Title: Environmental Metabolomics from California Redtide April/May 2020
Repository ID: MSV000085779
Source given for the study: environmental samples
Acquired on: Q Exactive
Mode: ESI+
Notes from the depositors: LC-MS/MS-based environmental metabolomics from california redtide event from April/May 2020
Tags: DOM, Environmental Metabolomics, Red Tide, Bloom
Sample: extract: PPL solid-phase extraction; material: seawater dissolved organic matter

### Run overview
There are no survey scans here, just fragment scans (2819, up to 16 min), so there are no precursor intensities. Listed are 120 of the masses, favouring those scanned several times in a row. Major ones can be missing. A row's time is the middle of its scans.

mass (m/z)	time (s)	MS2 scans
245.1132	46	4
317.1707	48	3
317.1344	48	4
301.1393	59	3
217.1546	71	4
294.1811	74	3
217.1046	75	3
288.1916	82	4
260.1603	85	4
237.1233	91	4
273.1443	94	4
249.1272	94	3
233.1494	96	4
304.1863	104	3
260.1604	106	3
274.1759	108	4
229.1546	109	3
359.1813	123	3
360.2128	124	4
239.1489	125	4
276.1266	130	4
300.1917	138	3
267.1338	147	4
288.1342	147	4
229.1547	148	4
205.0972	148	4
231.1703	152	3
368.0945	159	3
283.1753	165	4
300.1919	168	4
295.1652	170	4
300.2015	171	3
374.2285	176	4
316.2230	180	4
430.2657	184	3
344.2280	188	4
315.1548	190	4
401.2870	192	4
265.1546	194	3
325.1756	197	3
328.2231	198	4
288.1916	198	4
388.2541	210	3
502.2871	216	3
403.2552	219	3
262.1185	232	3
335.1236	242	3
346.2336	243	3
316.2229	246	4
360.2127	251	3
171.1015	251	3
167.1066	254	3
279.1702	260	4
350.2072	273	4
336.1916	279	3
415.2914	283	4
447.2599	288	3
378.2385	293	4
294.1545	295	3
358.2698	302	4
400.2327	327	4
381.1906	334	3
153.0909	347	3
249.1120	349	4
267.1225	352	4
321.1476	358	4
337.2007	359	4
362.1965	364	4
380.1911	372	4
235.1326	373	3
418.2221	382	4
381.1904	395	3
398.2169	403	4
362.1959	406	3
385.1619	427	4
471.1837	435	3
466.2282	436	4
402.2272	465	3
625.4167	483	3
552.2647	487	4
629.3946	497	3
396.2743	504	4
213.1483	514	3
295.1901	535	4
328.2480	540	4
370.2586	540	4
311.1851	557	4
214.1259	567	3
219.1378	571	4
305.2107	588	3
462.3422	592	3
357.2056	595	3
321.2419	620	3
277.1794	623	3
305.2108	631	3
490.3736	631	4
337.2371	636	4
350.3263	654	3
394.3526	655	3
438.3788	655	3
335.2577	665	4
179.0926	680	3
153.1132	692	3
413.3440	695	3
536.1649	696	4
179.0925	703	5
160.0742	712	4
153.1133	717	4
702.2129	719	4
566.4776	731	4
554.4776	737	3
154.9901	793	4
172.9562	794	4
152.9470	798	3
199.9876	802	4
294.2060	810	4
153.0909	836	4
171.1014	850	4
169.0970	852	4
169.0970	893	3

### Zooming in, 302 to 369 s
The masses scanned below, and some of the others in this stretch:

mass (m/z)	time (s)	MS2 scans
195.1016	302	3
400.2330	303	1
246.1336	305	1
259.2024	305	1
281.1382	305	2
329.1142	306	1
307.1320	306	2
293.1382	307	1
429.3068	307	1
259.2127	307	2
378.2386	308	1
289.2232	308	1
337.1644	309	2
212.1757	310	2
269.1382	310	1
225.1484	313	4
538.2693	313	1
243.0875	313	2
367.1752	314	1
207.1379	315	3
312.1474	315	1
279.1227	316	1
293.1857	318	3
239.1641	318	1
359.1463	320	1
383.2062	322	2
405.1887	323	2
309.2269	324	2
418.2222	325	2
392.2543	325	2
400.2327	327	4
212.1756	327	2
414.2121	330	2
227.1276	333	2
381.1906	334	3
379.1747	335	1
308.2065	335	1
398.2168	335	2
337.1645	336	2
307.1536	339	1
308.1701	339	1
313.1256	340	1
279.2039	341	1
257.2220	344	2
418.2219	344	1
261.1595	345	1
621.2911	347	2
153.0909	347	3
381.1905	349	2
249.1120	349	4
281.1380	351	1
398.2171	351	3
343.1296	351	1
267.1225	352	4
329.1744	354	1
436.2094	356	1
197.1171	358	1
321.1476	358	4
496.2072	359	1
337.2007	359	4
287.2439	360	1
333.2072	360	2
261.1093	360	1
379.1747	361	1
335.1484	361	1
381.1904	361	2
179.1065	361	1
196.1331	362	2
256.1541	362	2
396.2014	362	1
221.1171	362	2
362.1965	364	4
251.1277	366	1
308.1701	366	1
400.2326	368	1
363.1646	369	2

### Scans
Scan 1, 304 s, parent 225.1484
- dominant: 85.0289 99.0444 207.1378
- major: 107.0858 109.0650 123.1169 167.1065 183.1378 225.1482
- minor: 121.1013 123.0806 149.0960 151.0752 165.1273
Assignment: Composition C13H21O3+; not identified further.
Assigned peaks:
225.1482 precursor
207.1378 C13H19O2+
183.1378 C11H19O2+
167.1065 C10H15O2+
165.1273 C11H17O+
151.0752 C9H11O2+
149.0960 C10H13O+
123.1169 C9H15+
123.0806 C8H11O+
109.0650 C7H9O+
107.0858 C8H11+
99.0444 C5H7O2+
85.0289 C4H5O2+

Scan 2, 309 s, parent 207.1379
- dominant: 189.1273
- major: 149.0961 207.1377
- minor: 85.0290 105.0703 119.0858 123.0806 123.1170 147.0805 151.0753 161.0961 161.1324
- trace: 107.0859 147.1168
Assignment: Composition C13H19O2+; not identified further.
Assigned peaks:
207.1377 precursor
189.1273 C13H17O+
161.1324 C12H17+
161.0961 C11H13O+
151.0753 C9H11O2+
149.0961 C10H13O+
147.1168 C11H15+
147.0805 C10H11O+
123.1170 C9H15+
123.0806 C8H11O+
119.0858 C9H11+
107.0859 C8H11+
105.0703 C8H9+
85.0290 C4H5O2+

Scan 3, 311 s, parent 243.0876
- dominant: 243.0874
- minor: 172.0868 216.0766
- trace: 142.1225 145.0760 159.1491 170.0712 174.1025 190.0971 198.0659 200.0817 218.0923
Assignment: Level 2: lumichrome | C12H10N4O2 | [M+H]+ | c12nc3cc(C)c(C)cc3nc1nc(O)nc2O.
Assigned peaks:
243.0874 precursor
216.0766 C11H10N3O2+
200.0817 C11H10N3O+
198.0659 C11H8N3O+
172.0868 C10H10N3+

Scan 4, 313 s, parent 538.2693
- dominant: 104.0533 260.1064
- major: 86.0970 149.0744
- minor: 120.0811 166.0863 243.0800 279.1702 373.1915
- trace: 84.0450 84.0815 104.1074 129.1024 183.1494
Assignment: Likely formula C25H39N5O6S ([M+H]+, ion C25H40N5O6S+).
Assigned peaks:
279.1702 C15H23N2O3+
183.1494 C10H19N2O+
166.0863 C9H12NO2+
149.0744 C5H13N2OS+
129.1024 C6H13N2O+
120.0811 C8H10N+
104.1074 C5H14NO+
104.0533 C4H10NS+
86.0970 C5H12N+
84.0815 C5H10N+
84.0450 C4H6NO+

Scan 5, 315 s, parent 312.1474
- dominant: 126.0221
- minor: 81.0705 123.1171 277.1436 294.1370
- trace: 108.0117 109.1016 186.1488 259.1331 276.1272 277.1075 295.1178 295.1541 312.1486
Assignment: Likely formula C12H25NO6S ([M+H]+, ion C12H26NO6S+).
Assigned peaks:
312.1486 precursor
294.1370 C12H24NO5S+
276.1272 C12H22NO4S+
186.1488 C10H20NO2+
126.0221 C2H8NO3S+
123.1171 C9H15+
109.1016 C8H13+
108.0117 C2H6NO2S+
81.0705 C6H9+

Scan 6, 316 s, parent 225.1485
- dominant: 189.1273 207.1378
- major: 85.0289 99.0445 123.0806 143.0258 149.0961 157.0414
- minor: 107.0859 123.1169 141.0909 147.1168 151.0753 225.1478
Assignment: Composition C13H21O3+; not identified further.
Assigned peaks:
225.1478 precursor
207.1378 C13H19O2+
189.1273 C13H17O+
151.0753 C9H11O2+
149.0961 C10H13O+
147.1168 C11H15+
141.0909 C8H13O2+
123.1169 C9H15+
123.0806 C8H11O+
107.0859 C8H11+
99.0445 C5H7O2+
85.0289 C4H5O2+

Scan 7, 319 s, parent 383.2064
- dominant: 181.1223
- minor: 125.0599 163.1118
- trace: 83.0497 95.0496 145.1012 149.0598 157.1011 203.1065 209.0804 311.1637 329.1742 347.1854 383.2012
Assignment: Tentative composition C20H31O7+.
Assigned peaks:
347.1854 C20H27O5+
329.1742 C20H25O4+
181.1223 C11H17O2+
163.1118 C11H15O+
149.0598 C9H9O2+
125.0599 C7H9O2+
83.0497 C5H7O+

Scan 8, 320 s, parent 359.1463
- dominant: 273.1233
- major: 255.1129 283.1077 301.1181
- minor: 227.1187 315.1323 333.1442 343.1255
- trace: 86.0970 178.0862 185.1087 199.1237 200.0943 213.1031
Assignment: Reads as metal adduct ion.

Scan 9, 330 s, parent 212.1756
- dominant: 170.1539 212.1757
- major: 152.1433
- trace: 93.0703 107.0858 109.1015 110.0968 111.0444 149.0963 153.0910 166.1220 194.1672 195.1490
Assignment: Likely formula C11H21N3O ([M+H]+, ion C11H22N3O+).
Assigned peaks:
212.1757 precursor
170.1539 C10H20NO+
152.1433 C10H18N+

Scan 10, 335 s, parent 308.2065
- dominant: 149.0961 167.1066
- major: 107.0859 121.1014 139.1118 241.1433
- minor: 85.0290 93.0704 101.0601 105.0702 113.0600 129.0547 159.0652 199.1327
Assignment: Likely formula C14H26O6 ([M+NH4]+, ion C14H30NO6+).
Assigned peaks:
241.1433 C13H21O4+
199.1327 C11H19O3+
167.1066 C10H15O2+
159.0652 C7H11O4+
149.0961 C10H13O+
139.1118 C9H15O+
129.0547 C6H9O3+
113.0600 C6H9O2+
107.0859 C8H11+
105.0702 C8H9+
101.0601 C5H9O2+
93.0704 C7H9+
85.0290 C4H5O2+

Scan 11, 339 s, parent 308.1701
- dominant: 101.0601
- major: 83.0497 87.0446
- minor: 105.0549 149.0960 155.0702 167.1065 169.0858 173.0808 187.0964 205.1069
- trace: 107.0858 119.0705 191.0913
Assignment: Likely formula C13H22O7 ([M+NH4]+, ion C13H26NO7+).
Assigned peaks:
205.1069 C9H17O5+
191.0913 C8H15O5+
187.0964 C9H15O4+
173.0808 C8H13O4+
169.0858 C9H13O3+
167.1065 C10H15O2+
155.0702 C8H11O3+
149.0960 C10H13O+
119.0705 C5H11O3+
107.0858 C8H11+
105.0549 C4H9O3+
101.0601 C5H9O2+
87.0446 C4H7O2+
83.0497 C5H7O+
Possible structures for C13H22O7 [M+NH4]+ (probability):
12% COC(=O)CC(C)OC(=O)CC(C)OC(=O)CC(C)O
4% 3-[3-(4-hydroxybutanoyloxy)pentanoyloxy]butanoic acid, CCC(CC(=O)OC(C)CC(=O)O)OC(=O)CCCO
84% other

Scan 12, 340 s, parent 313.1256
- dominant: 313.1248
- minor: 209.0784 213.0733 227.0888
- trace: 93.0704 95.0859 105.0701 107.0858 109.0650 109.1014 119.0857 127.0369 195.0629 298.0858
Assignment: Appears at about the same time as scan 11, and together they fit one molecule, C13H22O7, as [M+NH4]+ there and [M+Na]+ here. The ion is then C13H22NaO7+.
Assigned peaks:
313.1248 precursor
227.0888 C9H16NaO5+
213.0733 C8H14NaO5+
209.0784 C9H14NaO4+
195.0629 C8H12NaO4+
127.0369 C4H8NaO3+
119.0857 C9H11+
109.1014 C8H13+
109.0650 C7H9O+
107.0858 C8H11+
105.0701 C8H9+
95.0859 C7H11+
93.0704 C7H9+

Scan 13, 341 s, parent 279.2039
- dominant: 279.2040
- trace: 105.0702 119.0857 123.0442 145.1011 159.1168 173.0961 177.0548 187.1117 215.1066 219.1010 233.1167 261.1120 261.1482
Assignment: Composition C14H28N2NaO2+; not identified further. This ion alone may not settle the call.

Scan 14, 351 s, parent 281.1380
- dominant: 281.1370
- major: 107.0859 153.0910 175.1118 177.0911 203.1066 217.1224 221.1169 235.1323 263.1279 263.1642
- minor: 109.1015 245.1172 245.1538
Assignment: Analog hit: Dihydroartemisinin | CC1CCC2C(C)C(O)OC3OC4(C)CCC1C32OO4 | [M+H-2H2O]+ | delta +31.9898 | +O2. That gives C15H21O5+. The formula is firmer than the structure.
Assigned peaks:
281.1370 precursor
263.1279 C15H19O4+
245.1172 C15H17O3+
235.1323 C14H19O3+
221.1169 C13H17O3+
217.1224 C14H17O2+
203.1066 C13H15O2+
177.0911 C11H13O2+
175.1118 C12H15O+
153.0910 C9H13O2+
107.0859 C8H11+

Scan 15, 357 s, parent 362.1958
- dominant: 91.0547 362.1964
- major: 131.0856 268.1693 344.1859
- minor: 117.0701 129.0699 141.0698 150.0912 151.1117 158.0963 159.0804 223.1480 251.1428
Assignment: Composition C20H28NO5+; not identified further.
Assigned peaks:
362.1964 precursor
344.1859 C20H26NO4+
268.1693 C18H22NO+
251.1428 C18H19O+
223.1480 C17H19+
159.0804 C11H11O+
158.0963 C11H12N+
151.1117 C10H15O+
150.0912 C9H12NO+
141.0698 C11H9+
129.0699 C10H9+
117.0701 C9H9+
91.0547 C7H7+

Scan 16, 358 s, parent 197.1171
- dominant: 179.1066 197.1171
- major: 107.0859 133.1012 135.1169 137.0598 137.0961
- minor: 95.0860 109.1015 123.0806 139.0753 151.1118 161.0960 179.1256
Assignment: Composition C11H17O3+; not identified further.
Assigned peaks:
197.1171 precursor
179.1066 C11H15O2+
161.0960 C11H13O+
151.1118 C10H15O+
139.0753 C8H11O2+
137.0961 C9H13O+
137.0598 C8H9O2+
135.1169 C10H15+
123.0806 C8H11O+
109.1015 C8H13+
107.0859 C8H11+
95.0860 C7H11+

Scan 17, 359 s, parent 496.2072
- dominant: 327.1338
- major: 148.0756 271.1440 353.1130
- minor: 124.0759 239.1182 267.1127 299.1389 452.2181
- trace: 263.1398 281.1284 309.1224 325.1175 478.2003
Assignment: Likely formula C26H29N3O7 ([M+H]+, ion C26H30N3O7+).
Assigned peaks:
452.2181 C25H30N3O5+
353.1130 C19H17N2O5+
327.1338 C18H19N2O4+
325.1175 C18H17N2O4+
299.1389 C17H19N2O3+
281.1284 C17H17N2O2+
271.1440 C16H19N2O2+
267.1127 C16H15N2O2+
263.1398 C14H19N2O3+
239.1182 C15H15N2O+
148.0756 C9H10NO+
124.0759 C7H10NO+

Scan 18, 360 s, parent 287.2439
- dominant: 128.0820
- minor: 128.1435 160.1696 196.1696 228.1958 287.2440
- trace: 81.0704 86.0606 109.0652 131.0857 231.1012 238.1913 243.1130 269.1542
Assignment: Likely formula C14H30N4O2 ([M+H]+, ion C14H31N4O2+).
Assigned peaks:
287.2440 precursor
238.1913 C13H24N3O+
228.1958 C13H26NO2+
196.1696 C12H22NO+
160.1696 C9H22NO+
128.1435 C8H18N+
128.0820 C5H10N3O+
86.0606 C4H8NO+

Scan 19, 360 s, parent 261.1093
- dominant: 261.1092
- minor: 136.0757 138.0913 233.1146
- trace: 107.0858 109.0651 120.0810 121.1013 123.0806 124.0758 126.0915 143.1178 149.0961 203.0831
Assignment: Precursor loses CO to 233.1146. Formula candidates: C11H13N6O2+ 0.89. If C11H13N6O2+: fragments: 233.1146 C10H13N6O+, 138.0913 C8H12NO+, 136.0757 C8H10NO+, 124.0758 C7H10NO+, 120.0810 C8H10N+, 109.0651 C7H9O+. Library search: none.

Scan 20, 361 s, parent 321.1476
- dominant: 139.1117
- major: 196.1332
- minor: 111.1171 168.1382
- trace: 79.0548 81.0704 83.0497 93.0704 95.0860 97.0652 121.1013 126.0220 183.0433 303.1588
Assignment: Tentative composition C13H25N2O5S+. Class: Carboxylic acids and derivatives.
Assigned peaks:
196.1332 C11H18NO2+
168.1382 C10H18NO+
139.1117 C9H15O+
111.1171 C8H15+
95.0860 C7H11+
93.0704 C7H9+
Possible structures for C13H24N2O5S [M+H]+ (probability):
14% CCCCCCC=CC(=O)NCC(=O)NCCS(=O)(=O)O (in silico)
86% other

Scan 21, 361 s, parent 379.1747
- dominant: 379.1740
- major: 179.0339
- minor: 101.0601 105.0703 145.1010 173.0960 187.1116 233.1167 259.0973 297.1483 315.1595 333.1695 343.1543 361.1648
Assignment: The ion is best explained as C20H27O7+.
Assigned peaks:
379.1740 precursor
361.1648 C20H25O6+
343.1543 C20H23O5+
333.1695 C19H25O5+
315.1595 C19H23O4+
297.1483 C19H21O3+
259.0973 C15H15O4+
233.1167 C14H17O3+
187.1116 C13H15O+
179.0339 C9H7O4+
173.0960 C12H13O+
105.0703 C8H9+
101.0601 C5H9O2+

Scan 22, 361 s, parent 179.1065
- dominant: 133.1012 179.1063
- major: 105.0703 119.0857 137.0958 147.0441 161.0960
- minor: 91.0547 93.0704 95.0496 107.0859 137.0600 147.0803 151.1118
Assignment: Composition C11H15O2+; not identified further.
Assigned peaks:
179.1063 precursor
161.0960 C11H13O+
151.1118 C10H15O+
147.0803 C10H11O+
137.0958 C9H13O+
137.0600 C8H9O2+
119.0857 C9H11+
107.0859 C8H11+
105.0703 C8H9+
95.0496 C6H7O+
93.0704 C7H9+
91.0547 C7H7+

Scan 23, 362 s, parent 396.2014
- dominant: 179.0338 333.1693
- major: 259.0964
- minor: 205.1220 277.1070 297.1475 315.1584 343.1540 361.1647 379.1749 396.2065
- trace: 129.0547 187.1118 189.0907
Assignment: Composition C20H30NO7+; not identified further.
Assigned peaks:
396.2065 precursor
379.1749 C20H27O7+
361.1647 C20H25O6+
343.1540 C20H23O5+
333.1693 C19H25O5+
315.1584 C19H23O4+
277.1070 C15H17O5+
205.1220 C13H17O2+
189.0907 C12H13O2+
187.1118 C13H15O+
179.0338 C9H7O4+
129.0547 C6H9O3+

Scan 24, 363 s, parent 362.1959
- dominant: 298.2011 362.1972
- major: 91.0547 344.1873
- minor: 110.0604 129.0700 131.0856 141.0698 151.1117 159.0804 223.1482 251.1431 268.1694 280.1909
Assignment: Tentative composition C20H28NO5+.
Assigned peaks:
362.1972 precursor
280.1909 C16H26NO3+
268.1694 C18H22NO+
251.1431 C18H19O+
223.1482 C17H19+
159.0804 C11H11O+
151.1117 C10H15O+
141.0698 C11H9+
129.0700 C10H9+
110.0604 C6H8NO+
91.0547 C7H7+

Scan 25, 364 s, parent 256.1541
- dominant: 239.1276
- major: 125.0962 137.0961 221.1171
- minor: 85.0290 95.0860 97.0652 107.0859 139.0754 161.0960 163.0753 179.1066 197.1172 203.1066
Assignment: Likely formula C13H18O4 ([M+NH4]+, ion C13H22NO4+).
Assigned peaks:
239.1276 C13H19O4+
221.1171 C13H17O3+
203.1066 C13H15O2+
197.1172 C11H17O3+
179.1066 C11H15O2+
163.0753 C10H11O2+
161.0960 C11H13O+
139.0754 C8H11O2+
137.0961 C9H13O+
125.0962 C8H13O+
107.0859 C8H11+
97.0652 C6H9O+
95.0860 C7H11+
85.0290 C4H5O2+

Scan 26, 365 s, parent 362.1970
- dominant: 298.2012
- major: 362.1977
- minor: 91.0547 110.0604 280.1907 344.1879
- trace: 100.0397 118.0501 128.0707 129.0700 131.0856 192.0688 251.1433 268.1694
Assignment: Tentative composition C20H28NO5+.

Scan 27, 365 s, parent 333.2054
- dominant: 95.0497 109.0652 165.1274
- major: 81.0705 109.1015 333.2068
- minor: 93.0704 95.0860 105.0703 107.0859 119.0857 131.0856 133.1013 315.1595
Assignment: Likely formula C20H28O4 ([M+H]+, ion C20H29O4+).
Assigned peaks:
333.2068 precursor
165.1274 C11H17O+
119.0857 C9H11+
109.1015 C8H13+
109.0652 C7H9O+
107.0859 C8H11+
105.0703 C8H9+
95.0860 C7H11+
95.0497 C6H7O+
93.0704 C7H9+
81.0705 C6H9+

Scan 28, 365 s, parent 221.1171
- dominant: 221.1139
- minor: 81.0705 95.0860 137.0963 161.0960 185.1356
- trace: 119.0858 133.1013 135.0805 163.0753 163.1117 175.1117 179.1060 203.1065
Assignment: Precursor loses H2O to 203.1065, C2H2O to 179.1060, CH2O2 to 175.1117, C2H4O2 to 161.0960. Fragments with one fitting formula: 163.1117 C11H15O+, 137.0963 C9H13O+, 135.0805 C9H11O+, 119.0858 C9H11+, 95.0860 C7H11+. No formula scored well. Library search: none.

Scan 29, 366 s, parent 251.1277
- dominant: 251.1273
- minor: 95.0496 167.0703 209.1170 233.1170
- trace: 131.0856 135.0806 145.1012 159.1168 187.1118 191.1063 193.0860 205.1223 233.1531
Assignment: Formula only (level 4): C14H18O4, [M+H]+.
Assigned peaks:
251.1273 precursor
233.1170 C14H17O3+
209.1170 C12H17O3+
205.1223 C13H17O2+
193.0860 C11H13O3+
191.1063 C12H15O2+
187.1118 C13H15O+
167.0703 C9H11O3+
159.1168 C12H15+
135.0806 C9H11O+
95.0496 C6H7O+

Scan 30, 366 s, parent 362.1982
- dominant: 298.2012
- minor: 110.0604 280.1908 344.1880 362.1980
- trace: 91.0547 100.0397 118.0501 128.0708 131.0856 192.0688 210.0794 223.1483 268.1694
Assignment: Tentative composition C20H28NO5+.

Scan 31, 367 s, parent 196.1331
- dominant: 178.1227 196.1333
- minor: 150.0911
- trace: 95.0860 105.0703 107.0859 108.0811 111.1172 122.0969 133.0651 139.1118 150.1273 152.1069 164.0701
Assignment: Composition C11H18NO2+; not identified further.
Assigned peaks:
196.1333 precursor
178.1227 C11H16NO+
150.0911 C9H12NO+

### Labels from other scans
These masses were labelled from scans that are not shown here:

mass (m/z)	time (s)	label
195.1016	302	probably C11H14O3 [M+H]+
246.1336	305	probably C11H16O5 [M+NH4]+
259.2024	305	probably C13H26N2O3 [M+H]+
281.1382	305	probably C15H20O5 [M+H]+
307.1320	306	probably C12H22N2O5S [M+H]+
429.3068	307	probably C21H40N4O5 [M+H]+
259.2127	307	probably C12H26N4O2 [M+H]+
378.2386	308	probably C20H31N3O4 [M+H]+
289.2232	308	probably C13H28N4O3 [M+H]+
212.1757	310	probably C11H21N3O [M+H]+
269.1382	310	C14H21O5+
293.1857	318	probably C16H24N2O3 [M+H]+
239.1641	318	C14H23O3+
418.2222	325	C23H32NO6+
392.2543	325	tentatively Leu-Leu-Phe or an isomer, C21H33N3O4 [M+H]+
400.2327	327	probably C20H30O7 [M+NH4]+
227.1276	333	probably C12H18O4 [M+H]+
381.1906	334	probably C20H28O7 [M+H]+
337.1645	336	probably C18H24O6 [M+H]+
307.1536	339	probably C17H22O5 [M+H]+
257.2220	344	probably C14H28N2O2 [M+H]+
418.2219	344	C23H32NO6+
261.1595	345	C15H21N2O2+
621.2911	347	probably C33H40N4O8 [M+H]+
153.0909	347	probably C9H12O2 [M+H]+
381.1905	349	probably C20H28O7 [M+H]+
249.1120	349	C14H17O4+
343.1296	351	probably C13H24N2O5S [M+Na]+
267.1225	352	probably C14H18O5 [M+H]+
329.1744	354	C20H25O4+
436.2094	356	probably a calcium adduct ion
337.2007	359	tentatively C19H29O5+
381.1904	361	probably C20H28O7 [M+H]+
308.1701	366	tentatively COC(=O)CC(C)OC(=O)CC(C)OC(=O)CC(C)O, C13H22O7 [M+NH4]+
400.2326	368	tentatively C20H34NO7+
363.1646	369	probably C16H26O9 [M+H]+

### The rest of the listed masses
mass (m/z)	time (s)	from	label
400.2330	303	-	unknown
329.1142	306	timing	probably [M+Na]+ of the molecule that gives 307.1320 (C12H22N2O5S)
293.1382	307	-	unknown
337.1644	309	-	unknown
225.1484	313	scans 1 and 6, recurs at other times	C13H21O3+ (perhaps background, or a peak's tail)
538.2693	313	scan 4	probably C25H39N5O6S [M+H]+
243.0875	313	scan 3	putatively lumichrome, C12H10N4O2 [M+H]+
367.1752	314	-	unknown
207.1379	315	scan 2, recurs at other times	C13H19O2+ (perhaps background, or a peak's tail)
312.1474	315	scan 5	probably C12H25NO6S [M+H]+
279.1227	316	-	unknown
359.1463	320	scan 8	probably a metal adduct ion
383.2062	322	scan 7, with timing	probably [M+H]+ of the molecule that gives 400.2327 (C20H30O7)
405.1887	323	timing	probably [M+Na]+ of the molecule that gives 400.2327 (C20H30O7)
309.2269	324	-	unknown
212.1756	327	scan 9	probably C11H21N3O [M+H]+
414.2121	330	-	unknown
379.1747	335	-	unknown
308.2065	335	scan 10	probably C14H26O6 [M+NH4]+
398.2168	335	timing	probably [M+NH4]+ of the molecule that gives 381.1906 (C20H28O7)
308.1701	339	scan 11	probably C13H22O7 [M+NH4]+
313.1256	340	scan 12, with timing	probably [M+Na]+ of the molecule that gives 308.1701 (C13H22O7)
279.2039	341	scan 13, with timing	probably [M+Na]+ of the molecule that gives 257.2220 (C14H28N2O2)
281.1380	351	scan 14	C15H21O5+
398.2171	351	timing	probably [M+NH4]+ of the molecule that gives 381.1905 (C20H28O7)
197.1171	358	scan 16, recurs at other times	C11H17O3+ (perhaps background, or a peak's tail)
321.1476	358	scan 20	tentatively C13H25N2O5S+
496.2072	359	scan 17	probably C26H29N3O7 [M+H]+
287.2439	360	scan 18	probably C14H30N4O2 [M+H]+
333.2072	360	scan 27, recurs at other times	probably C20H28O4 [M+H]+ (perhaps background, or a peak's tail)
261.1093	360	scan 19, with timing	probably [M+Na]+ of the molecule that gives 256.1541 (C13H18O4)
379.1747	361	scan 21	C20H27O7+
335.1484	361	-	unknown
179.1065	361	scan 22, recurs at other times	C11H15O2+ (perhaps background, or a peak's tail)
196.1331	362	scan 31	C11H18NO2+
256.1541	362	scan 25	probably C13H18O4 [M+NH4]+
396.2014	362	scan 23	C20H30NO7+
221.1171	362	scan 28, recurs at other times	unknown (perhaps background, or a peak's tail)
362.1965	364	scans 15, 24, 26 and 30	C20H28NO5+
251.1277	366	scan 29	probably C14H18O4 [M+H]+

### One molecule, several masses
- At 306 s, 2 masses probably come from one molecule, C12H22N2O5S: 307.1320 [M+H]+ and 329.1142 [M+Na]+.
- At 327 s, 3 masses probably come from one molecule, C20H30O7: 400.2327 [M+NH4]+, 383.2062 [M+H]+ and 405.1887 [M+Na]+.
- At 334 s, 2 masses probably come from one molecule, C20H28O7: 381.1906 [M+H]+ and 398.2168 [M+NH4]+.
- At 339 s, 2 masses probably come from one molecule, C13H22O7: 308.1701 [M+NH4]+ and 313.1256 [M+Na]+.
- At 344 s, 2 masses probably come from one molecule, C14H28N2O2: 257.2220 [M+H]+ and 279.2039 [M+Na]+.
- At 349 s, 2 masses probably come from one molecule, C20H28O7: 381.1905 [M+H]+ and 398.2171 [M+NH4]+.
- At 362 s, 2 masses probably come from one molecule, C13H18O4: 256.1541 [M+NH4]+ and 261.1093 [M+Na]+.